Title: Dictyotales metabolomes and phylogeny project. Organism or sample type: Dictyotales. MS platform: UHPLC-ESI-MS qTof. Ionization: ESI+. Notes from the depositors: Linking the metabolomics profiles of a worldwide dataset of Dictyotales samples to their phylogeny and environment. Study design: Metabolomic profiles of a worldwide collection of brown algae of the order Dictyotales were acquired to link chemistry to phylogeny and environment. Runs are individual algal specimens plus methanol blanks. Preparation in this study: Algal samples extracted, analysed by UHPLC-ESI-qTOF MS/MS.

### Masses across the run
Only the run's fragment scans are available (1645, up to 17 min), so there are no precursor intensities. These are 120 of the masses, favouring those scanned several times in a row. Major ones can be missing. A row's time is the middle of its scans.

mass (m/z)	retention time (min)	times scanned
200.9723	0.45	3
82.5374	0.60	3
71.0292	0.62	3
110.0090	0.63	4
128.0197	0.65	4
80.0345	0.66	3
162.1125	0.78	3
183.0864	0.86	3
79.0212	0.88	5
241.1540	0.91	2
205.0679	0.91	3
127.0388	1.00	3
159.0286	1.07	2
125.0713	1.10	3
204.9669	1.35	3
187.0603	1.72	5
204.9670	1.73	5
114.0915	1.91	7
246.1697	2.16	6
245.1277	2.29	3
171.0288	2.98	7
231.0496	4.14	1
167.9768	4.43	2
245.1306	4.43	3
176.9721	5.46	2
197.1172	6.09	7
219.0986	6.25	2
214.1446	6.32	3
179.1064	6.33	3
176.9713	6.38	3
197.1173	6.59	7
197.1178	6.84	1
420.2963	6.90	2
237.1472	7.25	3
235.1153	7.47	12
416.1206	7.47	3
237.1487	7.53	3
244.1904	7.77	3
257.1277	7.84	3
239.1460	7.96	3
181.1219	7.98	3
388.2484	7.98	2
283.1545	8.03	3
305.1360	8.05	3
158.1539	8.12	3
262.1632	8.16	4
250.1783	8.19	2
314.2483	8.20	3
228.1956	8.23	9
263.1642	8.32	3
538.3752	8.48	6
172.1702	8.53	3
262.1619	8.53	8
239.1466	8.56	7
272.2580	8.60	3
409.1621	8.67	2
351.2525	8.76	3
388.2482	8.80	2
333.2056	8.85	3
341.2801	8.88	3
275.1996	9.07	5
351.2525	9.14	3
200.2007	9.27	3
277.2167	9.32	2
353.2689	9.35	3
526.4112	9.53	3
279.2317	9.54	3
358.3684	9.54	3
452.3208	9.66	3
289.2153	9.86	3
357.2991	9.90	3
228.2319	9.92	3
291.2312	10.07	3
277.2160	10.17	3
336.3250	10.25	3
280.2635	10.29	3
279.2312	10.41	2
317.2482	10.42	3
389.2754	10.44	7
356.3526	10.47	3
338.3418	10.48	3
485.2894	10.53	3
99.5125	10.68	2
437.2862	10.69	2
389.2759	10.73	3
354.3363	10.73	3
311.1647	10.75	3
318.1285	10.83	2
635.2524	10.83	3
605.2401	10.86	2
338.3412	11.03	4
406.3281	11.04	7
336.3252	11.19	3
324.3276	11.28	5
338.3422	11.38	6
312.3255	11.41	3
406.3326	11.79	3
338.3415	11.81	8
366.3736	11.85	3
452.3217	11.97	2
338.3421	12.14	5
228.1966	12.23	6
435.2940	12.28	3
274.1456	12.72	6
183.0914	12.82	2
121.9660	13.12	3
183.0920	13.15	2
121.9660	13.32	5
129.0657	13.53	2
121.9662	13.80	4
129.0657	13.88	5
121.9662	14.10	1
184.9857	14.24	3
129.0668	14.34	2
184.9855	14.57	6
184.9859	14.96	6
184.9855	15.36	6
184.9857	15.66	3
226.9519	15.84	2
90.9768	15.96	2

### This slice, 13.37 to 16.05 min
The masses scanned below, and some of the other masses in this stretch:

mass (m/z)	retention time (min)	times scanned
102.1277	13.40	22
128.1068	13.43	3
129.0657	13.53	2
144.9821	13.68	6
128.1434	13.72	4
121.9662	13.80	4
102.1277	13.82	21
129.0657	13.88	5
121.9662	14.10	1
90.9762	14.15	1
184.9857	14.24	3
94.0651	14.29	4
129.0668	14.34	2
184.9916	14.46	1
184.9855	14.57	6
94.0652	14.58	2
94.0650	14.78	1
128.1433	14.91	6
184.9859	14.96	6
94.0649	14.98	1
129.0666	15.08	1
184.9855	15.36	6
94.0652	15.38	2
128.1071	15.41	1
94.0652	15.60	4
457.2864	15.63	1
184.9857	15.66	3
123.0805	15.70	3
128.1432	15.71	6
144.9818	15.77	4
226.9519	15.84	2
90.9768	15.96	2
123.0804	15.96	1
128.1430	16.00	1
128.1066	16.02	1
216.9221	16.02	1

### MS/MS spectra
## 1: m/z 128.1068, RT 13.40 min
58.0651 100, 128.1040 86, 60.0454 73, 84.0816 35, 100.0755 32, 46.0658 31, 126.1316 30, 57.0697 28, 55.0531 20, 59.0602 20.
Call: Likely formula C7H13NO ([M+H]+, ion C7H14NO+). This scan alone may not settle the call. (p = 0.79).
Peak formulas, by exact mass: 46.0658: C2H8N+ loss of C5H6O; 57.0697: C4H9+ loss of C3H5NO; 58.0651: C3H8N+ loss of C4H6O; 84.0816: C5H10N+ loss of C2H4O; 100.0755: C5H10NO+ loss of C2H4

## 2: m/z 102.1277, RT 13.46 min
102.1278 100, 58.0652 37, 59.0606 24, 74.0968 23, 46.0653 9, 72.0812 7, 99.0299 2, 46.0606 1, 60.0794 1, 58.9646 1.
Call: Likely Triethylamine, CCN(CC)CC (C6H15N, [M+H]+). (p = 0.82).
Peak formulas, by exact mass: 46.0653: C2H8N+ loss of C4H8; 58.0652: C3H8N+ loss of C3H8; 72.0812: C4H10N+ loss of C2H6; 74.0968: C4H12N+ loss of C2H4; 102.1278: precursor
Chance of each structure for C6H15N [M+H]+: Triethylamine, CCN(CC)CC, p=0.82; not listed, p=0.18

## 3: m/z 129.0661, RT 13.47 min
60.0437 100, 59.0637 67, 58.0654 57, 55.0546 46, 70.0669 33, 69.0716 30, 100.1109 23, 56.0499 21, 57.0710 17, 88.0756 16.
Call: The ion is C5H9N2O2+. This scan alone may not settle the call.

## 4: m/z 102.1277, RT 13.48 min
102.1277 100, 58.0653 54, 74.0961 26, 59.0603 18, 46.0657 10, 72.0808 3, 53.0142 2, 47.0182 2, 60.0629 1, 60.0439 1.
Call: Likely Triethylamine, CCN(CC)CC (C6H15N, [M+H]+). (p = 0.82).
Peak formulas, by exact mass: 46.0657: C2H8N+ loss of C4H8; 58.0653: C3H8N+ loss of C3H8; 72.0808: C4H10N+ loss of C2H6; 74.0961: C4H12N+ loss of C2H4; 102.1277: precursor
Chance of each structure for C6H15N [M+H]+: Triethylamine, CCN(CC)CC, p=0.82; not listed, p=0.18

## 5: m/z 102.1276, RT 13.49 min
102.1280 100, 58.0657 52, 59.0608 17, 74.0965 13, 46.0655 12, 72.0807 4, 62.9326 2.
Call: Likely Triethylamine, CCN(CC)CC (C6H15N, [M+H]+). (p = 0.82).
Peak formulas, by exact mass: 46.0655: C2H8N+ loss of C4H8; 58.0657: C3H8N+ loss of C3H8; 72.0807: C4H10N+ loss of C2H6; 74.0965: C4H12N+ loss of C2H4; 102.1280: precursor
Chance of each structure for C6H15N [M+H]+: Triethylamine, CCN(CC)CC, p=0.82; not listed, p=0.18

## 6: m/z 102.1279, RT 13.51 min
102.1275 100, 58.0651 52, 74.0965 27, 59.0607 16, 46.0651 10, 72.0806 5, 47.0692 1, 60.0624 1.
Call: Likely Triethylamine, CCN(CC)CC (C6H15N, [M+H]+). (p = 0.82). Likely class: Organonitrogen compounds.
Peak formulas, by exact mass: 46.0651: C2H8N+ loss of C4H8; 58.0651: C3H8N+ loss of C3H8; 72.0806: C4H10N+ loss of C2H6; 74.0965: C4H12N+ loss of C2H4; 102.1275: precursor
Chance of each structure for C6H15N [M+H]+: Triethylamine, CCN(CC)CC, p=0.82; not listed, p=0.18

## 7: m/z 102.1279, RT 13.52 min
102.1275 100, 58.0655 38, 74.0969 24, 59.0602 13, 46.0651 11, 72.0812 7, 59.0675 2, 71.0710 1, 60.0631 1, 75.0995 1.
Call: Likely Triethylamine, CCN(CC)CC (C6H15N, [M+H]+). (p = 0.82). Likely class: Organonitrogen compounds.
Peak formulas, by exact mass: 46.0651: C2H8N+ loss of C4H8; 58.0655: C3H8N+ loss of C3H8; 72.0812: C4H10N+ loss of C2H6; 74.0969: C4H12N+ loss of C2H4; 102.1275: precursor
Chance of each structure for C6H15N [M+H]+: Triethylamine, CCN(CC)CC, p=0.82; not listed, p=0.18

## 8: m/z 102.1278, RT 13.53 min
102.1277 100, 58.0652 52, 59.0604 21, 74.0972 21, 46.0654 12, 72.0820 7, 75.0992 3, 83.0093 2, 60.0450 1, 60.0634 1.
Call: Tentatively Triethylamine, CCN(CC)CC (C6H15N, [M+H]+). (p = 0.56). Likely class: Organonitrogen compounds. This scan alone may not settle the call.
Peak formulas, by exact mass: 46.0654: C2H8N+ loss of C4H8; 58.0652: C3H8N+ loss of C3H8; 74.0972: C4H12N+ loss of C2H4; 102.1277: precursor
Chance of each structure for C6H15N [M+H]+: Triethylamine, CCN(CC)CC, p=0.56; hexylamine, CCCCCCN, p=0.03; not listed, p=0.41

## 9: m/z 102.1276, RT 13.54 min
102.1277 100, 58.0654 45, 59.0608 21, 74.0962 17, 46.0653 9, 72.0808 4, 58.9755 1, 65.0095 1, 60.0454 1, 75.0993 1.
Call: Likely Triethylamine, CCN(CC)CC (C6H15N, [M+H]+). (p = 0.82). Likely class: Organonitrogen compounds.
Peak formulas, by exact mass: 46.0653: C2H8N+ loss of C4H8; 58.0654: C3H8N+ loss of C3H8; 72.0808: C4H10N+ loss of C2H6; 74.0962: C4H12N+ loss of C2H4; 102.1277: precursor
Chance of each structure for C6H15N [M+H]+: Triethylamine, CCN(CC)CC, p=0.82; not listed, p=0.18

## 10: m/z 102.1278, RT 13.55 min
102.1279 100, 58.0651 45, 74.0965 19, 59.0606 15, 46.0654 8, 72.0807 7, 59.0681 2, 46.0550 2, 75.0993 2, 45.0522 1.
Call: Likely Triethylamine, CCN(CC)CC (C6H15N, [M+H]+). (p = 0.82).
Peak formulas, by exact mass: 46.0654: C2H8N+ loss of C4H8; 58.0651: C3H8N+ loss of C3H8; 72.0807: C4H10N+ loss of C2H6; 74.0965: C4H12N+ loss of C2H4; 102.1279: precursor
Chance of each structure for C6H15N [M+H]+: Triethylamine, CCN(CC)CC, p=0.82; not listed, p=0.18

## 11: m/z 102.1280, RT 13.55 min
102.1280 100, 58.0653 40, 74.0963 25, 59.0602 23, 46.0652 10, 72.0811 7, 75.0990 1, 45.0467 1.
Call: Likely Triethylamine, CCN(CC)CC (C6H15N, [M+H]+). (p = 0.82).
Peak formulas, by exact mass: 46.0652: C2H8N+ loss of C4H8; 58.0653: C3H8N+ loss of C3H8; 72.0811: C4H10N+ loss of C2H6; 74.0963: C4H12N+ loss of C2H4; 102.1280: precursor
Chance of each structure for C6H15N [M+H]+: Triethylamine, CCN(CC)CC, p=0.82; not listed, p=0.18

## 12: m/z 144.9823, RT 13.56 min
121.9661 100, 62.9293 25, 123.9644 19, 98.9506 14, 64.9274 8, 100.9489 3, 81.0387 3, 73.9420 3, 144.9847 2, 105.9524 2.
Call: Likely inorganic or metal-containing ion. (p = 0.80)

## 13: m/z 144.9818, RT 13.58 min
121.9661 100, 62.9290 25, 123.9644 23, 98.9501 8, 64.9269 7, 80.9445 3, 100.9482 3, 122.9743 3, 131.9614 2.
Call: Likely inorganic or metal-containing ion. (p = 0.80)

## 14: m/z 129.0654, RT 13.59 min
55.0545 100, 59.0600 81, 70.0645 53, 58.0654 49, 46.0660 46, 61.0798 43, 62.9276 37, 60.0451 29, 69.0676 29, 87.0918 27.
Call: Likely formula C5H8N2O2 ([M+H]+, ion C5H9N2O2+). (p = 0.92).
Peak formulas, by exact mass: 46.0660: C2H8N+ loss of C3HNO2; 55.0545: C4H7+ loss of CH2N2O2; 58.0654: C3H8N+ loss of C2HNO2; 59.0600: C2H7N2+ loss of C3H2O2; 60.0451: C2H6NO+ loss of C3H3NO; 70.0645: C4H8N+ loss of CHNO2
Chance of each structure for C5H8N2O2 [M+H]+: 1-methyldiazinane-3,5-dione, CN1CC(=O)CC(=O)N1, p=0.12; 3-(methylaminomethyl)-2H-1,2-oxazol-5-one, CNCc1cc(=O)o[nH]1, p=0.05; 5-(methylaminomethyl)-1,2-oxazol-3-one, CNCc1cc(=O)[nH]o1, p=0.04; not listed, p=0.79

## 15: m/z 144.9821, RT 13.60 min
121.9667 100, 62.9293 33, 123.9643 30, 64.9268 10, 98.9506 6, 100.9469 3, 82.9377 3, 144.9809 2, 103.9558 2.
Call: Likely inorganic or metal-containing ion. (p = 0.80)

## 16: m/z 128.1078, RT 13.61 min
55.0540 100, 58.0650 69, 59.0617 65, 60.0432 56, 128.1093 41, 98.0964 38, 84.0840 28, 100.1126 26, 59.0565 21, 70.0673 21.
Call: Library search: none. No formula scored well. Losses from the precursor: CO to 100.1126, CH2O to 98.0964. Fragments with one fitting formula: 100.1126 C6H14N+, 98.0964 C6H12N+, 58.0650 C3H8N+, 55.0540 C4H7+.

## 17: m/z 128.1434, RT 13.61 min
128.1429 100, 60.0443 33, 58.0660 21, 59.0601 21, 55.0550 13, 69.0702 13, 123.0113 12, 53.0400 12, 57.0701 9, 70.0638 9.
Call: The ion is C8H18N+. This scan alone may not settle the call.

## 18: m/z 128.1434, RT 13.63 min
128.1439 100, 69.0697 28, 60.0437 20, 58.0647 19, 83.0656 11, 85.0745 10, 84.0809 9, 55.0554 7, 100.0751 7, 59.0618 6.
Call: The ion is C8H18N+. This scan alone may not settle the call.

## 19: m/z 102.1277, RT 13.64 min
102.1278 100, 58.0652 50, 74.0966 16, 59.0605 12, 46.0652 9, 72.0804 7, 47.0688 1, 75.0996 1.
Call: Likely Triethylamine, CCN(CC)CC (C6H15N, [M+H]+). (p = 0.82).
Peak formulas, by exact mass: 46.0652: C2H8N+ loss of C4H8; 58.0652: C3H8N+ loss of C3H8; 72.0804: C4H10N+ loss of C2H6; 74.0966: C4H12N+ loss of C2H4; 102.1278: precursor
Chance of each structure for C6H15N [M+H]+: Triethylamine, CCN(CC)CC, p=0.82; not listed, p=0.18

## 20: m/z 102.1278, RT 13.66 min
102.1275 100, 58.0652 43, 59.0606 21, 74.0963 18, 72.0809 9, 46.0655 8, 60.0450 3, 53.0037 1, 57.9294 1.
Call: Likely Triethylamine, CCN(CC)CC (C6H15N, [M+H]+). (p = 0.82).
Peak formulas, by exact mass: 46.0655: C2H8N+ loss of C4H8; 58.0652: C3H8N+ loss of C3H8; 72.0809: C4H10N+ loss of C2H6; 74.0963: C4H12N+ loss of C2H4; 102.1275: precursor
Chance of each structure for C6H15N [M+H]+: Triethylamine, CCN(CC)CC, p=0.82; not listed, p=0.18

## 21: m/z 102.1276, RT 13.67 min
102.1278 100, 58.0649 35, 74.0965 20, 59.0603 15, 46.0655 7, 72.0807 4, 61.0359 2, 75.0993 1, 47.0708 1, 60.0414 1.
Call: Likely Triethylamine, CCN(CC)CC (C6H15N, [M+H]+). (p = 0.82).
Peak formulas, by exact mass: 46.0655: C2H8N+ loss of C4H8; 58.0649: C3H8N+ loss of C3H8; 72.0807: C4H10N+ loss of C2H6; 74.0965: C4H12N+ loss of C2H4; 102.1278: precursor
Chance of each structure for C6H15N [M+H]+: Triethylamine, CCN(CC)CC, p=0.82; not listed, p=0.18

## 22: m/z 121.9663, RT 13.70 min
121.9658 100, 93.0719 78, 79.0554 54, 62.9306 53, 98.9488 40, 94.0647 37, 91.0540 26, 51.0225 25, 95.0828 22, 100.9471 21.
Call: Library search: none. No formula scored well.

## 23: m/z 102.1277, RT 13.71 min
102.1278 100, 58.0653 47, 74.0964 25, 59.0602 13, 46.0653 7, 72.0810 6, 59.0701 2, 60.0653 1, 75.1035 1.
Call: Likely Triethylamine, CCN(CC)CC (C6H15N, [M+H]+). (p = 0.82). Likely class: Organonitrogen compounds.
Peak formulas, by exact mass: 46.0653: C2H8N+ loss of C4H8; 58.0653: C3H8N+ loss of C3H8; 72.0810: C4H10N+ loss of C2H6; 74.0964: C4H12N+ loss of C2H4; 102.1278: precursor
Chance of each structure for C6H15N [M+H]+: Triethylamine, CCN(CC)CC, p=0.82; not listed, p=0.18

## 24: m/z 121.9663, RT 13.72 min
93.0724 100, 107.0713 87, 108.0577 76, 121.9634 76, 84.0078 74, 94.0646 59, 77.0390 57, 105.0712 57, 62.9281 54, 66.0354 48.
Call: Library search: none. No formula scored well.

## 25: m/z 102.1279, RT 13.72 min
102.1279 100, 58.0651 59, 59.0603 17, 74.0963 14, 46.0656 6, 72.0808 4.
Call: Likely Triethylamine, CCN(CC)CC (C6H15N, [M+H]+). (p = 0.82).
Peak formulas, by exact mass: 46.0656: C2H8N+ loss of C4H8; 58.0651: C3H8N+ loss of C3H8; 72.0808: C4H10N+ loss of C2H6; 74.0963: C4H12N+ loss of C2H4; 102.1279: precursor
Chance of each structure for C6H15N [M+H]+: Triethylamine, CCN(CC)CC, p=0.82; not listed, p=0.18

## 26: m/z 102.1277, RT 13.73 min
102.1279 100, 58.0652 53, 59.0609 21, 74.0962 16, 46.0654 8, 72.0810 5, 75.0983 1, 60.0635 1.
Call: Likely Triethylamine, CCN(CC)CC (C6H15N, [M+H]+). (p = 0.82).
Peak formulas, by exact mass: 46.0654: C2H8N+ loss of C4H8; 58.0652: C3H8N+ loss of C3H8; 72.0810: C4H10N+ loss of C2H6; 74.0962: C4H12N+ loss of C2H4; 102.1279: precursor
Chance of each structure for C6H15N [M+H]+: Triethylamine, CCN(CC)CC, p=0.82; not listed, p=0.18

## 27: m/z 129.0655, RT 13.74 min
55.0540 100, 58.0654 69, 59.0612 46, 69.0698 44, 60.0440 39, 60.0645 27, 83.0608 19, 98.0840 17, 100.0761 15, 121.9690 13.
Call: Likely formula C5H8N2O2 ([M+H]+, ion C5H9N2O2+). (p = 0.72).
Peak formulas, by exact mass: 55.0540: C4H7+ loss of CH2N2O2; 58.0654: C3H8N+ loss of C2HNO2; 59.0612: C2H7N2+ loss of C3H2O2; 60.0440: C2H6NO+ loss of C3H3NO; 83.0608: C4H7N2+ loss of CH2O2

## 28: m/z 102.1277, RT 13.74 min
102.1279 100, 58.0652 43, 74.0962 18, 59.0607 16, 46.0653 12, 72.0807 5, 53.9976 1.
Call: Likely Triethylamine, CCN(CC)CC (C6H15N, [M+H]+). (p = 0.82). Likely class: Organonitrogen compounds.
Peak formulas, by exact mass: 46.0653: C2H8N+ loss of C4H8; 58.0652: C3H8N+ loss of C3H8; 72.0807: C4H10N+ loss of C2H6; 74.0962: C4H12N+ loss of C2H4; 102.1279: precursor
Chance of each structure for C6H15N [M+H]+: Triethylamine, CCN(CC)CC, p=0.82; not listed, p=0.18

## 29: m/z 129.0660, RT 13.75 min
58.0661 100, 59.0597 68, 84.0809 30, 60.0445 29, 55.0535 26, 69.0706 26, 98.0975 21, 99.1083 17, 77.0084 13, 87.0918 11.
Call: Likely formula C5H8N2O2 ([M+H]+, ion C5H9N2O2+). This scan alone may not settle the call. (p = 0.78).
Peak formulas, by exact mass: 55.0535: C4H7+ loss of CH2N2O2; 58.0661: C3H8N+ loss of C2HNO2; 59.0597: C2H7N2+ loss of C3H2O2; 60.0445: C2H6NO+ loss of C3H3NO

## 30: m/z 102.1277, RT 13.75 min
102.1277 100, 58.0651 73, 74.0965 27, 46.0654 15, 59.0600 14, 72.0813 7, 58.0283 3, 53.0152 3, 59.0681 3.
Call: Likely Triethylamine, CCN(CC)CC (C6H15N, [M+H]+). (p = 0.82). Likely class: Organonitrogen compounds.
Peak formulas, by exact mass: 46.0654: C2H8N+ loss of C4H8; 58.0651: C3H8N+ loss of C3H8; 72.0813: C4H10N+ loss of C2H6; 74.0965: C4H12N+ loss of C2H4; 102.1277: precursor
Chance of each structure for C6H15N [M+H]+: Triethylamine, CCN(CC)CC, p=0.82; not listed, p=0.18

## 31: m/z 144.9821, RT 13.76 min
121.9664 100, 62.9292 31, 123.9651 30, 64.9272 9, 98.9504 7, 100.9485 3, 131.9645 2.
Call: Likely inorganic or metal-containing ion. (p = 0.80)

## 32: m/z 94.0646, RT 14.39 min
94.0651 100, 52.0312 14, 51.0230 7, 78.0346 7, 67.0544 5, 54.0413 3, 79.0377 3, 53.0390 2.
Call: The ion is C6H8N+. (p = 1.00).
Peak formulas, by exact mass: 51.0230: C4H3+ loss of C2H5N; 53.0390: C4H5+ loss of C2H3N; 67.0544: C5H7+ loss of HCN; 78.0346: C5H4N+ loss of CH4; 94.0651: precursor

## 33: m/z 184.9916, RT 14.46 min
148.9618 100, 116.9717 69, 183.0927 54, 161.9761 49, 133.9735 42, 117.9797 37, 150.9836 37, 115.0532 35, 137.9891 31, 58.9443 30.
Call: Likely inorganic or metal-containing ion. (p = 0.65)

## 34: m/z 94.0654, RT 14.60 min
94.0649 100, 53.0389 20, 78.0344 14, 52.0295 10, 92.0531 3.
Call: The ion is C6H8N+. (p = 0.92).
Peak formulas, by exact mass: 53.0389: C4H5+ loss of C2H3N; 78.0344: C5H4N+ loss of CH4; 94.0649: precursor

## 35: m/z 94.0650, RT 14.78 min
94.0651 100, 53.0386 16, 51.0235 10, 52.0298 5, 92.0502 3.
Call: The ion is C6H8N+. (p = 1.00). Likely class: Pyridines and derivatives.
Peak formulas, by exact mass: 51.0235: C4H3+ loss of C2H5N; 53.0386: C4H5+ loss of C2H3N; 94.0651: precursor

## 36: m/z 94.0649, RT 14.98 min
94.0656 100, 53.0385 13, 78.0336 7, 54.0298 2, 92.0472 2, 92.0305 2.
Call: The ion is C6H8N+. (p = 1.00).
Peak formulas, by exact mass: 53.0385: C4H5+ loss of C2H3N; 78.0336: C5H4N+ loss of CH4; 94.0656: precursor

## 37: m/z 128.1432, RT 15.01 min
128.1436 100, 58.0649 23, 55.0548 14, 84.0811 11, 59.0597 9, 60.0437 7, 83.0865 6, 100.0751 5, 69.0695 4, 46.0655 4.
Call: Likely formula C8H17N ([M+H]+, ion C8H18N+). (p = 0.92).
Peak formulas, by exact mass: 46.0655: C2H8N+ loss of C6H10; 55.0548: C4H7+ loss of C4H11N; 58.0649: C3H8N+ loss of C5H10; 69.0695: C5H9+ loss of C3H9N; 83.0865: C6H11+ loss of C2H7N; 84.0811: C5H10N+ loss of C3H8; 128.1436: precursor

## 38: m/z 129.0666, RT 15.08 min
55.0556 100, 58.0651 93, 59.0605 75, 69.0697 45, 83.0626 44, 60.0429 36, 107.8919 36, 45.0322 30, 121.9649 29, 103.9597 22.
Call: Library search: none. No formula scored well. Fragments with one fitting formula: 59.0605 C2H7N2+, 58.0651 C3H8N+.

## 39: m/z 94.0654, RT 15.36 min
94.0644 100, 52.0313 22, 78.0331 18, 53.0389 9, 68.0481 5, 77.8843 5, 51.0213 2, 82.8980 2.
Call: The ion is C6H8N+. (p = 0.92).
Peak formulas, by exact mass: 53.0389: C4H5+ loss of C2H3N; 78.0331: C5H4N+ loss of CH4; 94.0644: precursor

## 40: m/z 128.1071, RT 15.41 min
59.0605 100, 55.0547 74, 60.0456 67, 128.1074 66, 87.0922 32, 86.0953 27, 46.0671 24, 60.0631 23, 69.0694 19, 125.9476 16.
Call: The ion is C7H14NO+.

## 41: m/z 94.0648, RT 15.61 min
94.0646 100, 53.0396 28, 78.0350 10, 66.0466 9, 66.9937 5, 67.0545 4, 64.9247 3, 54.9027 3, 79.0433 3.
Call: The ion is C6H8N+. This scan alone may not settle the call. (p = 0.98).
Peak formulas, by exact mass: 53.0396: C4H5+ loss of C2H3N; 67.0545: C5H7+ loss of HCN; 94.0646: precursor

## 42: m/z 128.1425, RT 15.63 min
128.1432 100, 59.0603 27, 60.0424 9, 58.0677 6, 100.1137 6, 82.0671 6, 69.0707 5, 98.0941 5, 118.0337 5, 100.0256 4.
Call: The ion is C8H18N+. This scan alone may not settle the call.

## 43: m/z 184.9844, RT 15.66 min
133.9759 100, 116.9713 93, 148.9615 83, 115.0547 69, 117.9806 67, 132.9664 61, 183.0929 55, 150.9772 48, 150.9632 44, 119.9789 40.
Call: Likely inorganic or metal-containing ion. (p = 0.65)

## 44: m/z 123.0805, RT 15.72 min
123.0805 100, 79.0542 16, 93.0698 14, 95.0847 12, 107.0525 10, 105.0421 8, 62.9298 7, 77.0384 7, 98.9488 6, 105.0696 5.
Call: The ion is C8H11O+. (p = 0.96).
Peak formulas, by exact mass: 77.0384: C6H5+ loss of C2H6O; 79.0542: C6H7+ loss of C2H4O; 93.0698: C7H9+ loss of CH2O; 95.0847: C7H11+ loss of CO; 105.0696: C8H9+ loss of H2O; 123.0805: precursor

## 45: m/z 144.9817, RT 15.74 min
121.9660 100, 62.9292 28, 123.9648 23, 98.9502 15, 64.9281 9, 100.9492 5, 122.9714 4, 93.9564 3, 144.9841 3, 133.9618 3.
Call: Likely inorganic or metal-containing ion. (p = 0.80)

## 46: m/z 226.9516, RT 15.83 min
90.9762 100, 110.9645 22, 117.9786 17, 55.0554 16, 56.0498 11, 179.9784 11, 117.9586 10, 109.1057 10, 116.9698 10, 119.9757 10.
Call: Likely salt cluster ion. (p = 0.65)

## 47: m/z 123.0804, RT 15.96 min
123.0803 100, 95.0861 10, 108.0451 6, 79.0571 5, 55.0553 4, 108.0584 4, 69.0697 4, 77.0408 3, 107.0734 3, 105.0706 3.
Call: The ion is C8H11O+.

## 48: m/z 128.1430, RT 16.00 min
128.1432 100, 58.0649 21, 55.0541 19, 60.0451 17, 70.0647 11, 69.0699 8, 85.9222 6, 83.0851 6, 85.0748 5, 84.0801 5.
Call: Likely formula C8H17N ([M+H]+, ion C8H18N+). (p = 0.95).
Peak formulas, by exact mass: 55.0541: C4H7+ loss of C4H11N; 58.0649: C3H8N+ loss of C5H10; 69.0699: C5H9+ loss of C3H9N; 70.0647: C4H8N+ loss of C4H10; 83.0851: C6H11+ loss of C2H7N; 84.0801: C5H10N+ loss of C3H8; 128.1432: precursor

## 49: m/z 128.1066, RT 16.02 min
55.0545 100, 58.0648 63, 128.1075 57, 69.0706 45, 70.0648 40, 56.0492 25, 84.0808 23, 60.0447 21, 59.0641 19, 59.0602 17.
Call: Likely formula C7H13NO ([M+H]+, ion C7H14NO+). (p = 0.82).
Peak formulas, by exact mass: 55.0545: C4H7+ loss of C3H7NO; 56.0492: C3H6N+ loss of C4H8O; 58.0648: C3H8N+ loss of C4H6O; 60.0447: C2H6NO+ loss of C5H8; 69.0706: C5H9+ loss of C2H5NO; 70.0648: C4H8N+ loss of C3H6O; 84.0808: C5H10N+ loss of C2H4O; 128.1075: precursor

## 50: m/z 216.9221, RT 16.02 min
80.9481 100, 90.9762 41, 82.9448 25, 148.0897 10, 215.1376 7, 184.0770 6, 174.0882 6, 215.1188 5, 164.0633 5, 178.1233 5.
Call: Likely salt cluster ion: C2O2ClF3Na3+. (p = 0.97)

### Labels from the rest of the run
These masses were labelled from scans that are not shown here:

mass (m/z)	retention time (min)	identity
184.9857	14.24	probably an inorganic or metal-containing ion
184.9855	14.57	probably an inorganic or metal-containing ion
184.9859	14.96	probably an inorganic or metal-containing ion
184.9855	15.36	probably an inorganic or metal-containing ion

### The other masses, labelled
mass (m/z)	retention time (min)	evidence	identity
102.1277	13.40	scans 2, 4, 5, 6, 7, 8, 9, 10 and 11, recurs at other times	likely Triethylamine, C6H15N [M+H]+, usually a lab contaminant (perhaps background, or a peak's tail)
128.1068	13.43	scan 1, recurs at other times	probably C7H13NO [M+H]+ (perhaps background, or a peak's tail)
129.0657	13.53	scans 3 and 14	probably C5H8N2O2 [M+H]+
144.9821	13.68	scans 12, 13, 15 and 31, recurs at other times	probably an inorganic or metal-containing ion (perhaps background, or a peak's tail)
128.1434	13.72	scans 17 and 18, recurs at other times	probably C8H18N+ (perhaps background, or a peak's tail)
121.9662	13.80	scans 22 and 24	unlabelled
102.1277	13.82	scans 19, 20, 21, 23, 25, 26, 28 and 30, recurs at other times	likely Triethylamine, C6H15N [M+H]+, usually a lab contaminant (perhaps background, or a peak's tail)
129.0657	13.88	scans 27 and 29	probably C5H8N2O2 [M+H]+
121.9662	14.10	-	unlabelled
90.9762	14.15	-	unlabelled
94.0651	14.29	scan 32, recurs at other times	C6H8N+ (perhaps background, or a peak's tail)
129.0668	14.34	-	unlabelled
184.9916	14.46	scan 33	probably an inorganic or metal-containing ion
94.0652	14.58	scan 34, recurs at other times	C6H8N+ (perhaps background, or a peak's tail)
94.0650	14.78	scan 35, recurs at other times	C6H8N+ (perhaps background, or a peak's tail)
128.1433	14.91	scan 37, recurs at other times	probably C8H17N [M+H]+ (perhaps background, or a peak's tail)
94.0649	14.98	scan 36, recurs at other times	C6H8N+ (perhaps background, or a peak's tail)
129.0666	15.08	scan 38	unlabelled
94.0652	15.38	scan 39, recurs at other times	C6H8N+ (perhaps background, or a peak's tail)
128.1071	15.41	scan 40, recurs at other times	probably C7H14NO+ (perhaps background, or a peak's tail)
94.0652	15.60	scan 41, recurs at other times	probably C6H8N+ (perhaps background, or a peak's tail)
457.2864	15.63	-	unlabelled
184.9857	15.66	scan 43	probably an inorganic or metal-containing ion
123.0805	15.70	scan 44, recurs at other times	C8H11O+ (perhaps background, or a peak's tail)
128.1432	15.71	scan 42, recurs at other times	probably C8H18N+ (perhaps background, or a peak's tail)
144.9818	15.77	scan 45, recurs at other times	probably an inorganic or metal-containing ion (perhaps background, or a peak's tail)
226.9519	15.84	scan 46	probably a salt cluster ion
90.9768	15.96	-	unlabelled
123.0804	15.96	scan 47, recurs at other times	probably C8H11O+ (perhaps background, or a peak's tail)
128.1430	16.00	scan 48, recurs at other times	probably C8H17N [M+H]+ (perhaps background, or a peak's tail)
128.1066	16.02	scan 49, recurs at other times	probably C7H13NO [M+H]+ (perhaps background, or a peak's tail)
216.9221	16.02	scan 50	probably a salt cluster ion